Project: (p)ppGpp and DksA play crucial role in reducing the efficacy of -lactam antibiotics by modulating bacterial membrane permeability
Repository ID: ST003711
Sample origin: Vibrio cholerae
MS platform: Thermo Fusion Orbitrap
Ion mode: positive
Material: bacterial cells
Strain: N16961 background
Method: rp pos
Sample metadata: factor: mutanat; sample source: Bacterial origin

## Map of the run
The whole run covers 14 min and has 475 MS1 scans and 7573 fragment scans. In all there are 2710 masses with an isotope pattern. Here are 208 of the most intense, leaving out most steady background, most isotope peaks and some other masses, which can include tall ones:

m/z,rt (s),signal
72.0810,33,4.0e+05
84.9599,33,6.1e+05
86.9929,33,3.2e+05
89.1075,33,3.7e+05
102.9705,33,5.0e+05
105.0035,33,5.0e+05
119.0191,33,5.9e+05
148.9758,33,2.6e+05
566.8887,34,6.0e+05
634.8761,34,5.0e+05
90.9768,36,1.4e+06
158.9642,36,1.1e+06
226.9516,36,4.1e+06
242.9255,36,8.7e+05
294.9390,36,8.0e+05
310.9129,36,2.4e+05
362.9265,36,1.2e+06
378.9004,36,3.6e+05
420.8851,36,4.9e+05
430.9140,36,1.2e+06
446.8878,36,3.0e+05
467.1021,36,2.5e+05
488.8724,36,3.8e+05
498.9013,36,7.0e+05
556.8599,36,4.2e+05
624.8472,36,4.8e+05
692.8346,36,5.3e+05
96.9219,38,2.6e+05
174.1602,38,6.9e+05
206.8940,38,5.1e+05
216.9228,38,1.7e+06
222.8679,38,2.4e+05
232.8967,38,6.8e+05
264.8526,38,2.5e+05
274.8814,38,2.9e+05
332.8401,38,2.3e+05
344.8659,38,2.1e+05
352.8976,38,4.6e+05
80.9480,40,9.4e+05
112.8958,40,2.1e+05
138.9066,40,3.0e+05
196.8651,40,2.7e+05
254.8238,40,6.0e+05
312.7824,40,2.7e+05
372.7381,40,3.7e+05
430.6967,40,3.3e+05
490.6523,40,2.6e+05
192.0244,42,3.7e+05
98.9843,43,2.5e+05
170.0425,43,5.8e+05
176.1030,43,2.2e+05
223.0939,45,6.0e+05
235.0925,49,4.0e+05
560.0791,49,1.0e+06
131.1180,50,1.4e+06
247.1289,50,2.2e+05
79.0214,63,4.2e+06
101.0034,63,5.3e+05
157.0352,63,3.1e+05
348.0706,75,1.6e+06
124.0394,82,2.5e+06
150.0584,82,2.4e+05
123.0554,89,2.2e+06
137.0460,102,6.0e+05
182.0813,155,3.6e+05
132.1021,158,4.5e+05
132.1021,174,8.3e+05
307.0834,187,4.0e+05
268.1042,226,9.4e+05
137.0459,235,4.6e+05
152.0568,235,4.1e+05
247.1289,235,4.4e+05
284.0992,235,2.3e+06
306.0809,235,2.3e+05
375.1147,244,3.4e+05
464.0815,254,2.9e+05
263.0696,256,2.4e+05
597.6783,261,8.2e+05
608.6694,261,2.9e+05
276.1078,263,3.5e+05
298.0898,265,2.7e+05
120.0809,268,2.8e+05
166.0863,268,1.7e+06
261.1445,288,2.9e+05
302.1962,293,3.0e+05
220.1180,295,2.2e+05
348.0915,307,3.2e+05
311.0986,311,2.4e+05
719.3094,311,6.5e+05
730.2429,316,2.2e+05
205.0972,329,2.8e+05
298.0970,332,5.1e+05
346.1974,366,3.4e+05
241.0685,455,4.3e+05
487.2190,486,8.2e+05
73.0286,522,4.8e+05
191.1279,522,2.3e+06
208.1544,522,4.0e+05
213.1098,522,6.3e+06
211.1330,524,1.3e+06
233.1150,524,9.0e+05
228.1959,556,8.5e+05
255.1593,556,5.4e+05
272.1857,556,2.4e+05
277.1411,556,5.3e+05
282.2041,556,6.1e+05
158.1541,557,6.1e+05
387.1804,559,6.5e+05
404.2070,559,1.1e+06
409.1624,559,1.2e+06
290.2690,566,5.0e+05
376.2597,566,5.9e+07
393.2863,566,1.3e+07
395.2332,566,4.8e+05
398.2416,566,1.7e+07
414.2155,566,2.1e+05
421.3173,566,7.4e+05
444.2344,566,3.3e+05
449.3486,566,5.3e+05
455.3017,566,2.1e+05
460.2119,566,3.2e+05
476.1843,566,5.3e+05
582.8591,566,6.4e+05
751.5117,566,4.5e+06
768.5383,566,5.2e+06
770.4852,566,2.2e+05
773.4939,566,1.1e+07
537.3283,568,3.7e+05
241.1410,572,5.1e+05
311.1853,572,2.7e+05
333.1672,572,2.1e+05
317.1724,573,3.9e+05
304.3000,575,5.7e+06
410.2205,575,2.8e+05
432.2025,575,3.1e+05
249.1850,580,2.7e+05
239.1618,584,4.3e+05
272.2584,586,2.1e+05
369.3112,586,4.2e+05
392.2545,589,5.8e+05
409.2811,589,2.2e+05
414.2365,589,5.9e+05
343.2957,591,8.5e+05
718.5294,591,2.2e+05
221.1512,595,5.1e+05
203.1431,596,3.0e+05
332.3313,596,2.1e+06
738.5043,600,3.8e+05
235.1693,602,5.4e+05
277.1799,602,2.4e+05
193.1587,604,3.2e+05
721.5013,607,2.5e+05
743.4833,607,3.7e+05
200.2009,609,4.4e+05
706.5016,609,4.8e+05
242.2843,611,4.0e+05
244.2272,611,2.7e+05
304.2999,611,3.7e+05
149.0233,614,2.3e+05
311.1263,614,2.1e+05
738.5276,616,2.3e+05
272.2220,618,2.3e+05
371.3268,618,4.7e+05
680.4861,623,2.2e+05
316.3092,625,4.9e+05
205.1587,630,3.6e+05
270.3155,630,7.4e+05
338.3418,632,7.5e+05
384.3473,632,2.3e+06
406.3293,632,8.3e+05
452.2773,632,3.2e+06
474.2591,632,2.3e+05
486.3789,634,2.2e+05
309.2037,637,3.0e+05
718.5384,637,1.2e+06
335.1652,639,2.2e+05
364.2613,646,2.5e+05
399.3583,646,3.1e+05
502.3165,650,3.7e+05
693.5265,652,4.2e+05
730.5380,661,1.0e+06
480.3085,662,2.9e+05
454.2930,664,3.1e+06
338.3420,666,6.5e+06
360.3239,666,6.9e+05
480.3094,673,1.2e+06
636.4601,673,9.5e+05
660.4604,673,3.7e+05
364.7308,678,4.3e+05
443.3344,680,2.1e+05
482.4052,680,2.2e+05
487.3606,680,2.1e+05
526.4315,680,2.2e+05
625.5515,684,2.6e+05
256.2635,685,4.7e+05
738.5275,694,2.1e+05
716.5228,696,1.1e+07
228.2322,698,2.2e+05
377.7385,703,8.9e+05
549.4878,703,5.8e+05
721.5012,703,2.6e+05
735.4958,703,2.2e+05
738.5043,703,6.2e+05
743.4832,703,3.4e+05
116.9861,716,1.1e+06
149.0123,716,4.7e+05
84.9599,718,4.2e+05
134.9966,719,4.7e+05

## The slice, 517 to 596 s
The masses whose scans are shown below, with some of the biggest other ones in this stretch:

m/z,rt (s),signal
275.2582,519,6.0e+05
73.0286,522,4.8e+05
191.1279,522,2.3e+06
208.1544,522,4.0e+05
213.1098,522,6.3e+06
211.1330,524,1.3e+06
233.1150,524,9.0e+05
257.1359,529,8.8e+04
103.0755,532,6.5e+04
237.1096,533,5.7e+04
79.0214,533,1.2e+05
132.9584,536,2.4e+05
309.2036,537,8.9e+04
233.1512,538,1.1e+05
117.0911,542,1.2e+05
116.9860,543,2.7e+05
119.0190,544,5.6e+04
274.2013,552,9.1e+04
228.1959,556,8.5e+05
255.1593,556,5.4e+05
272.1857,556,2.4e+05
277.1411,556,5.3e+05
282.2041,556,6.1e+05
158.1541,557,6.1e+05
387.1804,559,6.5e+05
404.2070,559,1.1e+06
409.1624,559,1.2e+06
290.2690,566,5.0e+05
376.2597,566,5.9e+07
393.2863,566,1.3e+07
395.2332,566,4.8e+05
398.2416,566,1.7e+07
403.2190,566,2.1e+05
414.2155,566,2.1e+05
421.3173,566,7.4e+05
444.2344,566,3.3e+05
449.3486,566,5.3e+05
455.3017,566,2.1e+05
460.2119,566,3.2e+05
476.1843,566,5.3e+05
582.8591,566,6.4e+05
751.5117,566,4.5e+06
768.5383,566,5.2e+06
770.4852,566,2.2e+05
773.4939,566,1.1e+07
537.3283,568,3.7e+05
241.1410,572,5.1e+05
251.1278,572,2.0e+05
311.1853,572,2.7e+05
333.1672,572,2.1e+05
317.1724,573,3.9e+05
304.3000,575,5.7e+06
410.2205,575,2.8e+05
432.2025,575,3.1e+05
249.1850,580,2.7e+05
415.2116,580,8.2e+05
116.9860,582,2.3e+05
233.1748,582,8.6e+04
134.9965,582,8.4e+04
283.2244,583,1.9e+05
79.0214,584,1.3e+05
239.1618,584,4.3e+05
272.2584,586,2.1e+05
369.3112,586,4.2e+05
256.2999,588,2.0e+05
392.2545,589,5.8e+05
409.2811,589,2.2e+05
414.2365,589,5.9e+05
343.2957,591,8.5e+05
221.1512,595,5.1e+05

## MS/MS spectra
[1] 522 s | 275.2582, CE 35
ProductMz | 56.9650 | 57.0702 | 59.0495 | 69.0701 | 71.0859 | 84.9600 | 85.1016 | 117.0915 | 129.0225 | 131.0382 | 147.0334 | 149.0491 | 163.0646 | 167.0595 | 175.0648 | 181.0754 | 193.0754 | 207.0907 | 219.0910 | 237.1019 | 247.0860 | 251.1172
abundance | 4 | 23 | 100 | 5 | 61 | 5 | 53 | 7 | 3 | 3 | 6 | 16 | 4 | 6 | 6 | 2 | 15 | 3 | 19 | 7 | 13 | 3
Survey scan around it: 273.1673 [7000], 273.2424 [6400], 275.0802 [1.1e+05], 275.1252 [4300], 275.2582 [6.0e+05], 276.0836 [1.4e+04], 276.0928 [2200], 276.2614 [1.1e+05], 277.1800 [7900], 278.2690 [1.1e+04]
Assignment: Ion C16H35O3+, likely [M+H]+ of C16H34O3; structure open. This scan alone may not settle the call.
Peak formulas, by exact mass: 57.0702 C4H9+ | 59.0495 C3H7O+ | 69.0701 C5H9+ | 71.0859 C5H11+ | 85.1016 C6H13+ | 117.0915 C6H13O2+
Structure candidates for C16H34O3 [M+H]+, most likely first: 14% 1-(1-decoxypropan-2-yloxy)propan-2-ol, CCCCCCCCCCOCC(C)OCC(C)O | 86% none of these

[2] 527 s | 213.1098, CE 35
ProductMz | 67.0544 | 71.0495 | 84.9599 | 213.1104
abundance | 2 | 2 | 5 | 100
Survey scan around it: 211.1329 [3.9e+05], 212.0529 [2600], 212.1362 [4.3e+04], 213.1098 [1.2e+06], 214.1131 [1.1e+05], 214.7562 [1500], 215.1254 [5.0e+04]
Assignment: Composition C9H18NaO4+; not identified further. Another ion of the same compound would help confirm this.

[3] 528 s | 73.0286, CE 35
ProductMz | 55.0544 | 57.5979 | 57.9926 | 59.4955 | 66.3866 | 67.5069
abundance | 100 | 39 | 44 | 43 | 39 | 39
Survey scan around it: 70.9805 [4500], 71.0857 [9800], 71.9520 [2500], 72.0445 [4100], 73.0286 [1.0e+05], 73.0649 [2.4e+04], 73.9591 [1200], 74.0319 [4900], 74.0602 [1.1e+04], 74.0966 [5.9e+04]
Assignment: Composition C3H5O2+; not identified further. Possibly formed in the source. Some main peaks are unassigned, so the spectrum may be mixed.

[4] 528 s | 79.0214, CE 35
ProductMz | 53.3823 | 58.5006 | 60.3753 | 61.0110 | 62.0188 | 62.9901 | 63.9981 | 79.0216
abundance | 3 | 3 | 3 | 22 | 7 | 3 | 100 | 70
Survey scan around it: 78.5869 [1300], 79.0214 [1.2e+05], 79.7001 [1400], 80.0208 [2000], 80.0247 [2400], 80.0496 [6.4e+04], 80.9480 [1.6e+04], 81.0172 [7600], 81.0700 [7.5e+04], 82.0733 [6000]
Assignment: Best structure, with high confidence: Dimethyl sulfoxide, C[S+](C)[O-] (C2H6OS, [M+H]+).
Peak formulas, by exact mass: 61.0110 C2H5S+ | 79.0216 precursor
Structure candidates for C2H6OS [M+H]+, most likely first: 90% Dimethyl sulfoxide, C[S+](C)[O-] | 10% none of these

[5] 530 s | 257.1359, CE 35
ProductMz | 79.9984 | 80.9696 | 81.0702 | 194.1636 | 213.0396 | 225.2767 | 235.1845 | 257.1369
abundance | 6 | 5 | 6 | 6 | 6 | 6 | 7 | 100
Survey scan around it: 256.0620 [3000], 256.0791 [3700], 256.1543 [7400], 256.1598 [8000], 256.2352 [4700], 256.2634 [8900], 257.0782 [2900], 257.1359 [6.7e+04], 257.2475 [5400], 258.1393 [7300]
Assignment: Composition C11H22NaO5+; not identified further. Another ion of the same compound would help confirm this.

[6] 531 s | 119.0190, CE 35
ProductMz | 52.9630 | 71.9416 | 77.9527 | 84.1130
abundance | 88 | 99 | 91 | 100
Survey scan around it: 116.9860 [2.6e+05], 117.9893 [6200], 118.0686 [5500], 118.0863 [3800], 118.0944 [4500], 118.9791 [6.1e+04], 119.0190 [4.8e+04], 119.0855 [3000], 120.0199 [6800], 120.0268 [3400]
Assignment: Reads as inorganic or metal-containing ion. The spectrum may be mixed.

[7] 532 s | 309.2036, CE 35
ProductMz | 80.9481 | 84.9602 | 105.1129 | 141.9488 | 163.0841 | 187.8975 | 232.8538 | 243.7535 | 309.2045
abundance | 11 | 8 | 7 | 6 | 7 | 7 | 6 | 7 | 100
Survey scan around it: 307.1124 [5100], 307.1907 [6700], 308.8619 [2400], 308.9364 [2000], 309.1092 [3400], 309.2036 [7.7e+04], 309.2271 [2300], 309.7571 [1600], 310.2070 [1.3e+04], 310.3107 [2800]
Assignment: Tentative composition C16H30NaO4+. Another ion of the same compound would help confirm this.

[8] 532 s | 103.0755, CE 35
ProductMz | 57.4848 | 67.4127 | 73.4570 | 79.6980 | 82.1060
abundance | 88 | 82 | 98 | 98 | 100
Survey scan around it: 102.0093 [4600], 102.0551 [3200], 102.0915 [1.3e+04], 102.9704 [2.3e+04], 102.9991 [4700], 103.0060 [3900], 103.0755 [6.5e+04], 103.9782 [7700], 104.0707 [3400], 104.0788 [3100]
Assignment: Composition C5H11O2+; not identified further. This scan alone may not settle the call. Some main peaks are unassigned, so the spectrum may be mixed.

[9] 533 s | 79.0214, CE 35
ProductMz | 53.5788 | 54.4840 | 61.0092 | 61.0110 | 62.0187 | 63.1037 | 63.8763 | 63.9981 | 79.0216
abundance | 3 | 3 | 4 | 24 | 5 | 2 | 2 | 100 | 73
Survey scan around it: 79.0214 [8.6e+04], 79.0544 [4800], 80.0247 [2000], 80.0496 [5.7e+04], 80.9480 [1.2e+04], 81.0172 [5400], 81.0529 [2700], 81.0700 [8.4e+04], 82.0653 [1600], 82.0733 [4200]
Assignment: [M+H]+ of C2H6OS, probably Dimethyl sulfoxide, C[S+](C)[O-].
Peak formulas, by exact mass: 61.0110 C2H5S+ | 79.0216 precursor
Structure candidates for C2H6OS [M+H]+, most likely first: 88% Dimethyl sulfoxide, C[S+](C)[O-] | 12% none of these

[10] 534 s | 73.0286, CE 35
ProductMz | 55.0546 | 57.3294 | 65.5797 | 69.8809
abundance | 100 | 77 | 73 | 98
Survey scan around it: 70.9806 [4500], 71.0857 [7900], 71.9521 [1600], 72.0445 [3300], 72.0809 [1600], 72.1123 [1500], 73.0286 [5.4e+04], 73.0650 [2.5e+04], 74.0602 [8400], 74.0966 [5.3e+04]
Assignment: Composition C3H5O2+; not identified further. Possibly formed in the source. Some main peaks are unassigned, so the spectrum may be mixed.

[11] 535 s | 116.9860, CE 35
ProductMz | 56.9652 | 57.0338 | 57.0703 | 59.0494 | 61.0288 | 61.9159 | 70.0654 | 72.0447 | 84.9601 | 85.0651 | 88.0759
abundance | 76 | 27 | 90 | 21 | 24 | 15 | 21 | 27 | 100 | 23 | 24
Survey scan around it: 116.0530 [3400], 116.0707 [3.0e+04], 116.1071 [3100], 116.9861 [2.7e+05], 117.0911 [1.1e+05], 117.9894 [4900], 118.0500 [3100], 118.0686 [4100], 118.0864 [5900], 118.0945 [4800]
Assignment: Reads as inorganic or metal-containing ion. This scan alone may not settle the call.

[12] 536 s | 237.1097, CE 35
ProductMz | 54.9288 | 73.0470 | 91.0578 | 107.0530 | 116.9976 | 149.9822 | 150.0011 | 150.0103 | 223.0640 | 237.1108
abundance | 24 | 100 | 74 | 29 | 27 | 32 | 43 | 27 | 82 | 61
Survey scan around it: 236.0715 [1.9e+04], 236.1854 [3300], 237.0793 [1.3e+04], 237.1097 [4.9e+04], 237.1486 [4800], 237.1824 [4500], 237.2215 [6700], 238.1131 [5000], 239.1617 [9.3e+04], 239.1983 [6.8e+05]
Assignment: Reads as siloxane background ion.

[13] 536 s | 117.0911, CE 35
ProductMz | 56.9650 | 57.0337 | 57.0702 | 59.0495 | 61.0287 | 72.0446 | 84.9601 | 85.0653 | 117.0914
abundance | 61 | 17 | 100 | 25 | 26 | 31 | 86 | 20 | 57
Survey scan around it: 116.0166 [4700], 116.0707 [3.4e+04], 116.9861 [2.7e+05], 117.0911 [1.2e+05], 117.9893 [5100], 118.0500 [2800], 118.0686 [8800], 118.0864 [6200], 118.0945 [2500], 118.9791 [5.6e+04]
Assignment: Ion C6H13O2+, likely [M+H]+ of C6H12O2; structure open. The spectrum may be mixed.
Peak formulas, by exact mass: 57.0337 C3H5O+ | 57.0702 C4H9+ | 59.0495 C3H7O+ | 61.0287 C2H5O2+ | 85.0653 C5H9O+ | 117.0914 precursor
Structure candidates for C6H12O2 [M+H]+, most likely first: 47% Methyl (R)-2-methylbutanoate, CCC(C)C(=O)OC | 6% Methyl isovalerate, COC(=O)CC(C)C | 4% Methyl pentanoate, CCCCC(=O)OC | 43% none of these

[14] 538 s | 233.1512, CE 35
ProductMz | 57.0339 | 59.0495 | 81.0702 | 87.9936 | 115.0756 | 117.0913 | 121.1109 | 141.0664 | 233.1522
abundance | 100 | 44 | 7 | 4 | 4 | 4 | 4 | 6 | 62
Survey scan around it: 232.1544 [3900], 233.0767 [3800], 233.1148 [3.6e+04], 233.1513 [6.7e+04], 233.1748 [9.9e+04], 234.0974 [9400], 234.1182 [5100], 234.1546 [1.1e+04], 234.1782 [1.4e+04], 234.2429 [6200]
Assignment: Ion C13H22NaO2+, likely [M+Na]+ of C13H22O2; structure open. Another ion of the same compound would help confirm this. The spectrum may be mixed.
Peak formulas, by exact mass: 57.0339 C3H5O+ | 59.0495 C3H7O+ | 81.0702 C6H9+ | 115.0756 C6H11O2+ | 117.0913 C6H13O2+ | 233.1522 precursor

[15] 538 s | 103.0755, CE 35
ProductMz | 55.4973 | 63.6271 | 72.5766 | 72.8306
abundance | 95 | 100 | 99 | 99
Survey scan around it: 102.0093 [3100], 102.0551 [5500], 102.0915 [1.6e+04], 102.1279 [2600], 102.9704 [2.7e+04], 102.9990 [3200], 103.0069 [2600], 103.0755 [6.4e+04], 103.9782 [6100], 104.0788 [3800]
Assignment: Composition C5H11O2+; not identified further. This scan alone may not settle the call. Some main peaks are unassigned, so the spectrum may be mixed.

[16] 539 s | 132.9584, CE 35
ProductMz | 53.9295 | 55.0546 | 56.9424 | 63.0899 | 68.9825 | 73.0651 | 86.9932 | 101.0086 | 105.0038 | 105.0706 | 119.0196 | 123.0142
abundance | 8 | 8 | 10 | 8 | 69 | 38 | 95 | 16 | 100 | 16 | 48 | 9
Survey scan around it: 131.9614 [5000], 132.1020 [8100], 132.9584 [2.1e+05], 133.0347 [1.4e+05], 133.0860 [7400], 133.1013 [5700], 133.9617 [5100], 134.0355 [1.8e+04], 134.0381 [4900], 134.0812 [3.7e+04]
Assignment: No formula scored well. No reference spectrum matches.

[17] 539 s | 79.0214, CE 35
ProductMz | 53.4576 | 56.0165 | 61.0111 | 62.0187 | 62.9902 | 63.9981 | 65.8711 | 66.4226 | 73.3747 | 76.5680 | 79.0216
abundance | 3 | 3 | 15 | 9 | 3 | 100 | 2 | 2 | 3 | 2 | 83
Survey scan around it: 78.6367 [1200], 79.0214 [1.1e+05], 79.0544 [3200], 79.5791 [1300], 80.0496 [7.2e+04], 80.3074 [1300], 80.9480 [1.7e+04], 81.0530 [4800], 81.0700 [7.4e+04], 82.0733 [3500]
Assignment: Best structure, with high confidence: Dimethyl sulfoxide, C[S+](C)[O-] (C2H6OS, [M+H]+).
Peak formulas, by exact mass: 61.0111 C2H5S+ | 79.0216 precursor
Structure candidates for C2H6OS [M+H]+, most likely first: 90% Dimethyl sulfoxide, C[S+](C)[O-] | 10% none of these

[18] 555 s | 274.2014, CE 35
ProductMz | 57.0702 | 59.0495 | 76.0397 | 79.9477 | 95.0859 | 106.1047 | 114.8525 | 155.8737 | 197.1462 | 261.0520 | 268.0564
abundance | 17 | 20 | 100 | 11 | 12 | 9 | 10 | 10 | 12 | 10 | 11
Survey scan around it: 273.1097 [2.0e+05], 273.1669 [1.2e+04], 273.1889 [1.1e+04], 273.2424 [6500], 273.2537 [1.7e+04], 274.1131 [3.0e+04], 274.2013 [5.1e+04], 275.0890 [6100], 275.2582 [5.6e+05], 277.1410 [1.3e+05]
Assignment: Composition C14H28NO4+; not identified further. This scan alone may not settle the call.
Peak formulas, by exact mass: 57.0702 C4H9+ | 59.0495 C3H7O+ | 76.0397 C2H6NO2+ | 95.0859 C7H11+
Structure candidates for C14H27NO4 [M+H]+, most likely first: 6% CCCCCCCCCCC(O)C(=O)NCC(=O)O (in silico) | 5% 2-(12-hydroxydodecanoylamino)acetic acid, O=C(O)CNC(=O)CCCCCCCCCCCO | 4% 2-(9-hydroxydodecanoylamino)acetic acid, CCCC(O)CCCCCCCC(=O)NCC(=O)O | 85% none of these

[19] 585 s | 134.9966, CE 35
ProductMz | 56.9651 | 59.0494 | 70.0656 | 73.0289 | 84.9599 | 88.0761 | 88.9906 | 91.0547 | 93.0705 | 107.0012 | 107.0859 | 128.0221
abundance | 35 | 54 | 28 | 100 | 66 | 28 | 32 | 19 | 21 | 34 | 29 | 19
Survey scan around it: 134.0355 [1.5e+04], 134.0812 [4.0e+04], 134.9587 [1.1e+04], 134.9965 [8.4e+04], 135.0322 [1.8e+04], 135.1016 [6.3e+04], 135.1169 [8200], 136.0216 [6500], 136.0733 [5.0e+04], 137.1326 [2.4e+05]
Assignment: Reads as metal adduct ion. This scan alone may not settle the call. The spectrum may be mixed.

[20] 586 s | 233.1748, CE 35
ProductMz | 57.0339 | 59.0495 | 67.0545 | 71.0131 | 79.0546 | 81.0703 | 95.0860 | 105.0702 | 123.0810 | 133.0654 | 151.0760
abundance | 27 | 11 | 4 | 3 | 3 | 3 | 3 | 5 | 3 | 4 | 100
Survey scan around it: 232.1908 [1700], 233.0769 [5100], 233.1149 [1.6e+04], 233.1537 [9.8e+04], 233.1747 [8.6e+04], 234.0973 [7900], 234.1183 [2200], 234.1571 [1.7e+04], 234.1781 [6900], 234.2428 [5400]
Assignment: Tentative composition C12H25O4+. Some main peaks are unassigned, so the spectrum may be mixed. The spectrum may be mixed.

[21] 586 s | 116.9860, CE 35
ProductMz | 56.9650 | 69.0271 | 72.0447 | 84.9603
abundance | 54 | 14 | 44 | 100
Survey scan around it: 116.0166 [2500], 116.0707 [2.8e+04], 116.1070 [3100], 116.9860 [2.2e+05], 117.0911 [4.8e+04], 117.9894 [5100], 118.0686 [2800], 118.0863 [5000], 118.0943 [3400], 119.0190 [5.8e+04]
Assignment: Reads as inorganic or metal-containing ion. This scan alone may not settle the call.

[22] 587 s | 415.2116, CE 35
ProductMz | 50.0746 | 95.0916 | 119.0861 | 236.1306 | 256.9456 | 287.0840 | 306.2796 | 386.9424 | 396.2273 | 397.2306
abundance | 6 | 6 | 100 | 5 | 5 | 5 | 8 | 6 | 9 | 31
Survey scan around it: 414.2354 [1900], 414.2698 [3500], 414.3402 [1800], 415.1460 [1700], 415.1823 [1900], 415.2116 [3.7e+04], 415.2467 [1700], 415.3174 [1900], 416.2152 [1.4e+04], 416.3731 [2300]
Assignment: Tentative composition C24H31O6+.
Peak formulas, by exact mass: 119.0861 C9H11+
Structure candidates, most likely first: 46% Schizandrin, COc1cc2c(c(OC)c1OC)-c1c(cc(OC)c(OC)c1OC)CC(C)(O)C(C)C2 as [M+H-H2O]+ | 4% Dimethyldibenzylidene sorbitol, Cc1ccc(C2OC3COC(c4ccc(C)c(C)c4)OC3C(C(O)CO)O2)cc1C as [M+H]+ | 50% none of these

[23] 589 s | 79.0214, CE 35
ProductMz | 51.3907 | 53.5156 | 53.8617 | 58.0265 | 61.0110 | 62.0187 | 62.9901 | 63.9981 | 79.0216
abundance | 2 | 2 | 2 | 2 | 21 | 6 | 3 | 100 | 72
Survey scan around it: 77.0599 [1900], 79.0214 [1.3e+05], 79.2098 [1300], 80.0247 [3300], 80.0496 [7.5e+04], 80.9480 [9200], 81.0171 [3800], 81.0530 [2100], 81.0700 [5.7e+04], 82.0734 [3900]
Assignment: Best structure, with high confidence: Dimethyl sulfoxide, C[S+](C)[O-] (C2H6OS, [M+H]+).
Peak formulas, by exact mass: 61.0110 C2H5S+ | 79.0216 precursor
Structure candidates for C2H6OS [M+H]+, most likely first: 90% Dimethyl sulfoxide, C[S+](C)[O-] | 10% none of these

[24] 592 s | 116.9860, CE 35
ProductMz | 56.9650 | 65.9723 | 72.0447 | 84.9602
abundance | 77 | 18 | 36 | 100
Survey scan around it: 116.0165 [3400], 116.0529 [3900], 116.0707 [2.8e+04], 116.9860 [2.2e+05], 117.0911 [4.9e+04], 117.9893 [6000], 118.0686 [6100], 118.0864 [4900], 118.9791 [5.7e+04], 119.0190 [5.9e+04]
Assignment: Reads as inorganic or metal-containing ion. This scan alone may not settle the call.

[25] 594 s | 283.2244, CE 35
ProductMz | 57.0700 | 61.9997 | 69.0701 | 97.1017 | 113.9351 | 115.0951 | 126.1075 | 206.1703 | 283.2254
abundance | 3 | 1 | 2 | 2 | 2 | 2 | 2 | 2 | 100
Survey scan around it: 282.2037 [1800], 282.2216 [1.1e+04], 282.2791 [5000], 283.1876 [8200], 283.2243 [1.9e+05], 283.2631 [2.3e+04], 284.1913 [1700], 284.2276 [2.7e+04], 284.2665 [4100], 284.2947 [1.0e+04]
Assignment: Composition C15H32NaO3+; not identified further. Another ion of the same compound would help confirm this.

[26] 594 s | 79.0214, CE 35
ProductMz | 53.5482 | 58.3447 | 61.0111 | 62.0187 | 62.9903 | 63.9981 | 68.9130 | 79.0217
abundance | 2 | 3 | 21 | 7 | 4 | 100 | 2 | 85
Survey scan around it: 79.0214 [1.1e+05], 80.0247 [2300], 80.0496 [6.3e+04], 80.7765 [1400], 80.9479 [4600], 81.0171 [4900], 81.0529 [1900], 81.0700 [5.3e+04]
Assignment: Best structure, with high confidence: Dimethyl sulfoxide, C[S+](C)[O-] (C2H6OS, [M+H]+).
Peak formulas, by exact mass: 61.0111 C2H5S+ | 62.9903 CH3OS+ | 79.0217 precursor
Structure candidates for C2H6OS [M+H]+, most likely first: 90% Dimethyl sulfoxide, C[S+](C)[O-] | 10% none of these

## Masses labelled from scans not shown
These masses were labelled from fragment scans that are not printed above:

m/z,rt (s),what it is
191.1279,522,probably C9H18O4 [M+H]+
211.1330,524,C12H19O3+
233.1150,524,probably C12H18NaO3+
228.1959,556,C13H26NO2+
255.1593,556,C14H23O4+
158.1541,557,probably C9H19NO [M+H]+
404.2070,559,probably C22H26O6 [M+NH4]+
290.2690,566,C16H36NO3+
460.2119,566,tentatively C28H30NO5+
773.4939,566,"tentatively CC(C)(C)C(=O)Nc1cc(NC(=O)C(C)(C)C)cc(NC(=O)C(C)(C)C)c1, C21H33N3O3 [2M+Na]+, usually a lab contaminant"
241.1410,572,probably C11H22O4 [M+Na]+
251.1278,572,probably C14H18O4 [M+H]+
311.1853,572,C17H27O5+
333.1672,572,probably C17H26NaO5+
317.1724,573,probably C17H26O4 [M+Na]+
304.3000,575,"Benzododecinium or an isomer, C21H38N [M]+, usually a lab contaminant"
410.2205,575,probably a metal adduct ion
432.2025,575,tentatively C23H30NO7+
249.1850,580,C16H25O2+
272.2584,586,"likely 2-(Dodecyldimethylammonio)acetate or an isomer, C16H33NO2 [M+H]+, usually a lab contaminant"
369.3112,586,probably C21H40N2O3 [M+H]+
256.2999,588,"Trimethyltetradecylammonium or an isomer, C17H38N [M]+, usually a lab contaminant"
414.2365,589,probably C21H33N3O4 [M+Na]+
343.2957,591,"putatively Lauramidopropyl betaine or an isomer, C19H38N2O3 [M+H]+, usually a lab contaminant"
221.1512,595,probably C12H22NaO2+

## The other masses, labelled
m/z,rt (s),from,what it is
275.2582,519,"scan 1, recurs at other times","probably C16H34O3 [M+H]+ (perhaps background, or a peak's tail)"
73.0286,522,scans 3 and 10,probably C3H5O2+ (the spectrum may be mixed)
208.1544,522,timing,probably [M+NH4]+ of the molecule that gives 191.1279 (C9H18O4)
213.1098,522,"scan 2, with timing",probably [M+Na]+ of the molecule that gives 191.1279 (C9H18O4)
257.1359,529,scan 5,probably C11H22NaO5+
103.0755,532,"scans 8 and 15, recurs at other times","probably C5H11O2+ (the spectrum may be mixed) (perhaps background, or a peak's tail)"
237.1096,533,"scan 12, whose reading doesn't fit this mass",unknown
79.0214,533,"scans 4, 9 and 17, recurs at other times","Dimethyl sulfoxide, C2H6OS [M+H]+, usually a lab contaminant (perhaps background, or a peak's tail)"
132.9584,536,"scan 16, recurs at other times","unknown (perhaps background, or a peak's tail)"
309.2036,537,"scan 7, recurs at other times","tentatively C16H30NaO4+ (perhaps background, or a peak's tail)"
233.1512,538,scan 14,probably C13H22O2 [M+Na]+ (the spectrum may be mixed)
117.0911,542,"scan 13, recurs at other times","probably C6H12O2 [M+H]+ (the spectrum may be mixed) (perhaps background, or a peak's tail)"
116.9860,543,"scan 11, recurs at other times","probably an inorganic or metal-containing ion (perhaps background, or a peak's tail)"
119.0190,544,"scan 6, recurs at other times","probably an inorganic or metal-containing ion (perhaps background, or a peak's tail)"
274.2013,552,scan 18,probably C14H28NO4+
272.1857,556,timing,probably [M+NH4]+ of the molecule that gives 255.1593 (C14H22O4)
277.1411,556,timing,probably [M+Na]+ of the molecule that gives 255.1593 (C14H22O4)
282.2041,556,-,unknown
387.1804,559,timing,probably [M+H]+ of the molecule that gives 404.2070 (C22H26O6)
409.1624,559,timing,probably [M+Na]+ of the molecule that gives 404.2070 (C22H26O6)
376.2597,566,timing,"probably [M+H]+ of the molecule that gives 773.4939 (C21H33N3O3), usually a lab contaminant"
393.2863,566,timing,"probably [M+NH4]+ of the molecule that gives 773.4939 (C21H33N3O3), usually a lab contaminant"
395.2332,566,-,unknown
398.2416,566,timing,"probably [M+Na]+ of the molecule that gives 773.4939 (C21H33N3O3), usually a lab contaminant"
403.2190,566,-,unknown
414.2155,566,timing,"probably [M+K]+ of the molecule that gives 773.4939 (C21H33N3O3), usually a lab contaminant"
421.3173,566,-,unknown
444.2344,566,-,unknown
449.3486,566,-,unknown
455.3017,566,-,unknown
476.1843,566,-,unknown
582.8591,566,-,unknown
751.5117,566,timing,"probably [2M+H]+ of the molecule that gives 773.4939 (C21H33N3O3), usually a lab contaminant"
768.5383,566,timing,"probably [2M+NH4]+ of the molecule that gives 773.4939 (C21H33N3O3), usually a lab contaminant"
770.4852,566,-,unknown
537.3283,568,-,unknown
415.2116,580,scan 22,tentatively C24H31O6+
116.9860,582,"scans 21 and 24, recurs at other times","probably an inorganic or metal-containing ion (perhaps background, or a peak's tail)"
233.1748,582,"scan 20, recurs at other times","tentatively C12H25O4+ (the spectrum may be mixed) (perhaps background, or a peak's tail)"
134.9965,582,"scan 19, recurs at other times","probably a metal adduct ion (perhaps background, or a peak's tail)"
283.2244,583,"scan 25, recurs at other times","probably C15H32NaO3+ (perhaps background, or a peak's tail)"
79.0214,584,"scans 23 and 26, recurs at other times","Dimethyl sulfoxide, C2H6OS [M+H]+, usually a lab contaminant (perhaps background, or a peak's tail)"
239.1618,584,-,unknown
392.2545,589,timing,probably [M+H]+ of the molecule that gives 414.2365 (C21H33N3O4)
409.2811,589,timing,probably [M+NH4]+ of the molecule that gives 414.2365 (C21H33N3O4)

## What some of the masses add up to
- At 522 s, 3 masses probably come from one molecule, C9H18O4: 191.1279 [M+H]+, 213.1098 [M+Na]+ and 208.1544 [M+NH4]+.
- At 556 s, 3 masses probably come from one molecule, C14H22O4: 255.1593 [M+H]+, 277.1411 [M+Na]+ and 272.1857 [M+NH4]+.
- At 559 s, 3 masses probably come from one molecule, C22H26O6: 404.2070 [M+NH4]+, 387.1804 [M+H]+ and 409.1624 [M+Na]+.
- At 566 s, 7 masses probably come from one molecule, tentatively CC(C)(C)C(=O)Nc1cc(NC(=O)C(C)(C)C)cc(NC(=O)C(C)(C)C)c1 (C21H33N3O3), usually a lab contaminant: 773.4939 [2M+Na]+, 376.2597 [M+H]+, 398.2416 [M+Na]+, 393.2863 [M+NH4]+, 414.2155 [M+K]+, 751.5117 [2M+H]+ and 768.5383 [2M+NH4]+.
- At 589 s, 3 masses probably come from one molecule, C21H33N3O4: 414.2365 [M+Na]+, 392.2545 [M+H]+ and 409.2811 [M+NH4]+.